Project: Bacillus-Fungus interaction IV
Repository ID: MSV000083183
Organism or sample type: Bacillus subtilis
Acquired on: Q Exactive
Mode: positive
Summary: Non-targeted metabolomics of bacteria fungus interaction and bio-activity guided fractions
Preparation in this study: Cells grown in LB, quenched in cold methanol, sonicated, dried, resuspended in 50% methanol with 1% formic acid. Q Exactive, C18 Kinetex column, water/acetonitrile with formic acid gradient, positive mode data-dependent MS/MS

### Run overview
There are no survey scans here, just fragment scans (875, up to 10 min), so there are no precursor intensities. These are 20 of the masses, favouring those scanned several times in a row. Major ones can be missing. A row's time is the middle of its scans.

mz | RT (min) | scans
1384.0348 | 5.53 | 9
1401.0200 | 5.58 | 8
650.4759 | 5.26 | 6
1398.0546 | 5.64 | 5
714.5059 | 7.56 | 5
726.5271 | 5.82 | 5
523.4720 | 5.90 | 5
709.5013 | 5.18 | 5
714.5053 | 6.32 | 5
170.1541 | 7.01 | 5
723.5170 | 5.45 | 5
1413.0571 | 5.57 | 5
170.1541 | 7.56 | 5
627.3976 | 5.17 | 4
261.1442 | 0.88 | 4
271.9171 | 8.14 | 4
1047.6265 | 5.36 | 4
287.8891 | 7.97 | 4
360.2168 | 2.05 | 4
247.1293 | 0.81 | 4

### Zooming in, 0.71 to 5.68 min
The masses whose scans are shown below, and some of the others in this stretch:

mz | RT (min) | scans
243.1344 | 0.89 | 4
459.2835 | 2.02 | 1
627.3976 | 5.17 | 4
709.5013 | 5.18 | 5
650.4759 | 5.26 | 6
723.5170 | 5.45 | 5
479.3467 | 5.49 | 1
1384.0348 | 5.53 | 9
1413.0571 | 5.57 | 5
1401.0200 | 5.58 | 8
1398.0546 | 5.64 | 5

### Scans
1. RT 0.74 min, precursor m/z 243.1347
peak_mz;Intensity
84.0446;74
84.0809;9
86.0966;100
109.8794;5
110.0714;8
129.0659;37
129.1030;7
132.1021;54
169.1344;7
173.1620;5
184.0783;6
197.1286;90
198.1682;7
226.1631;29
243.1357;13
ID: Ion C11H19N2O4+, likely [M+H]+ of C11H18N2O4; structure open. Confidence 0.81. Likely class: Carboxylic acids and derivatives.
Structure candidates for C11H18N2O4 [M+H]+, most likely first: 0.07 3-(5-butan-2-yl-3,6-dioxopiperazin-2-yl)propanoic acid, CCC(C)C1NC(=O)C(CCC(=O)O)NC1=O | 0.06 PyroglutamylIsoleucine, CCC(C)C(NC(=O)C1CCC(=O)N1)C(=O)O | 0.05 Pyroglutamylleucine, CC(C)CC(NC(=O)C1CCC(=O)N1)C(=O)O | 0.82 something else
Annotated peaks: 243.1357 = precursor | 197.1286 = C10H17N2O2+ (loss of CH2O2) | 169.1344 = C9H17N2O+ (loss of C2H2O3) | 132.1021 = C6H14NO2+ | 129.1030 = C6H13N2O+ | 129.0659 = C5H9N2O2+ | 86.0966 = C5H12N+ | 84.0809 = C5H10N+ | 84.0446 = C4H6NO+

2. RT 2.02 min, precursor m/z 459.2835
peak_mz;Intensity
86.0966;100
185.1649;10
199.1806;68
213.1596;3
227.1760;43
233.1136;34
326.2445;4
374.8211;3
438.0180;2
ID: Best ion formula, uncertain: C21H39N4O7+. A better scan would help confirm this. Confidence 0.58.
Annotated peaks: 326.2445 = C17H32N3O3+ | 233.1136 = C9H17N2O5+ | 227.1760 = C12H23N2O2+ | 199.1806 = C11H23N2O+ | 185.1649 = C10H21N2O+ | 86.0966 = C5H12N+

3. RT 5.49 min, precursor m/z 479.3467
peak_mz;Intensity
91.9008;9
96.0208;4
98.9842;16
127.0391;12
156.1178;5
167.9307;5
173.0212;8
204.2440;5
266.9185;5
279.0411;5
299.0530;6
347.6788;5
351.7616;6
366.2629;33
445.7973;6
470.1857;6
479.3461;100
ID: Ion C25H48N2NaO5+, likely [M+Na]+ of C25H48N2O5; structure open. Another ion of the same compound would help confirm this. Confidence 0.73.
Annotated peaks: 479.3461 = precursor | 366.2629 = C19H37NNaO4+ | 127.0391 = C6H7O3+ | 96.0208 = C5H4O2+•

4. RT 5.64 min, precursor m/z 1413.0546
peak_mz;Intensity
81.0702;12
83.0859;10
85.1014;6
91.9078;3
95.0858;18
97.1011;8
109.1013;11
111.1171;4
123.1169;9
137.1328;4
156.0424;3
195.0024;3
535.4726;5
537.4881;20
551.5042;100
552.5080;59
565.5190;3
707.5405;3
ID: Composition C76H152NO17P2+; not identified further. Some main peaks are unassigned, so the spectrum may be mixed.

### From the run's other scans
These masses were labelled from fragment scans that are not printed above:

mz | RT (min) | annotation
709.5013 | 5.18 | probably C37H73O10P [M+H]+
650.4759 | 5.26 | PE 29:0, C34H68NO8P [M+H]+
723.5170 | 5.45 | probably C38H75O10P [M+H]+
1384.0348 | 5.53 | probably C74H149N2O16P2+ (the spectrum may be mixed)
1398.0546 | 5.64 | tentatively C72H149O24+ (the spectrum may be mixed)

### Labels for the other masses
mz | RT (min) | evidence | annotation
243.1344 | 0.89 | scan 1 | probably C11H18N2O4 [M+H]+
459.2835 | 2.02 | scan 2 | tentatively C21H39N4O7+
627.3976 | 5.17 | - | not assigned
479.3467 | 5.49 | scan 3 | probably C25H48N2O5 [M+Na]+
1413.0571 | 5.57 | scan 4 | probably C76H152NO17P2+ (the spectrum may be mixed)
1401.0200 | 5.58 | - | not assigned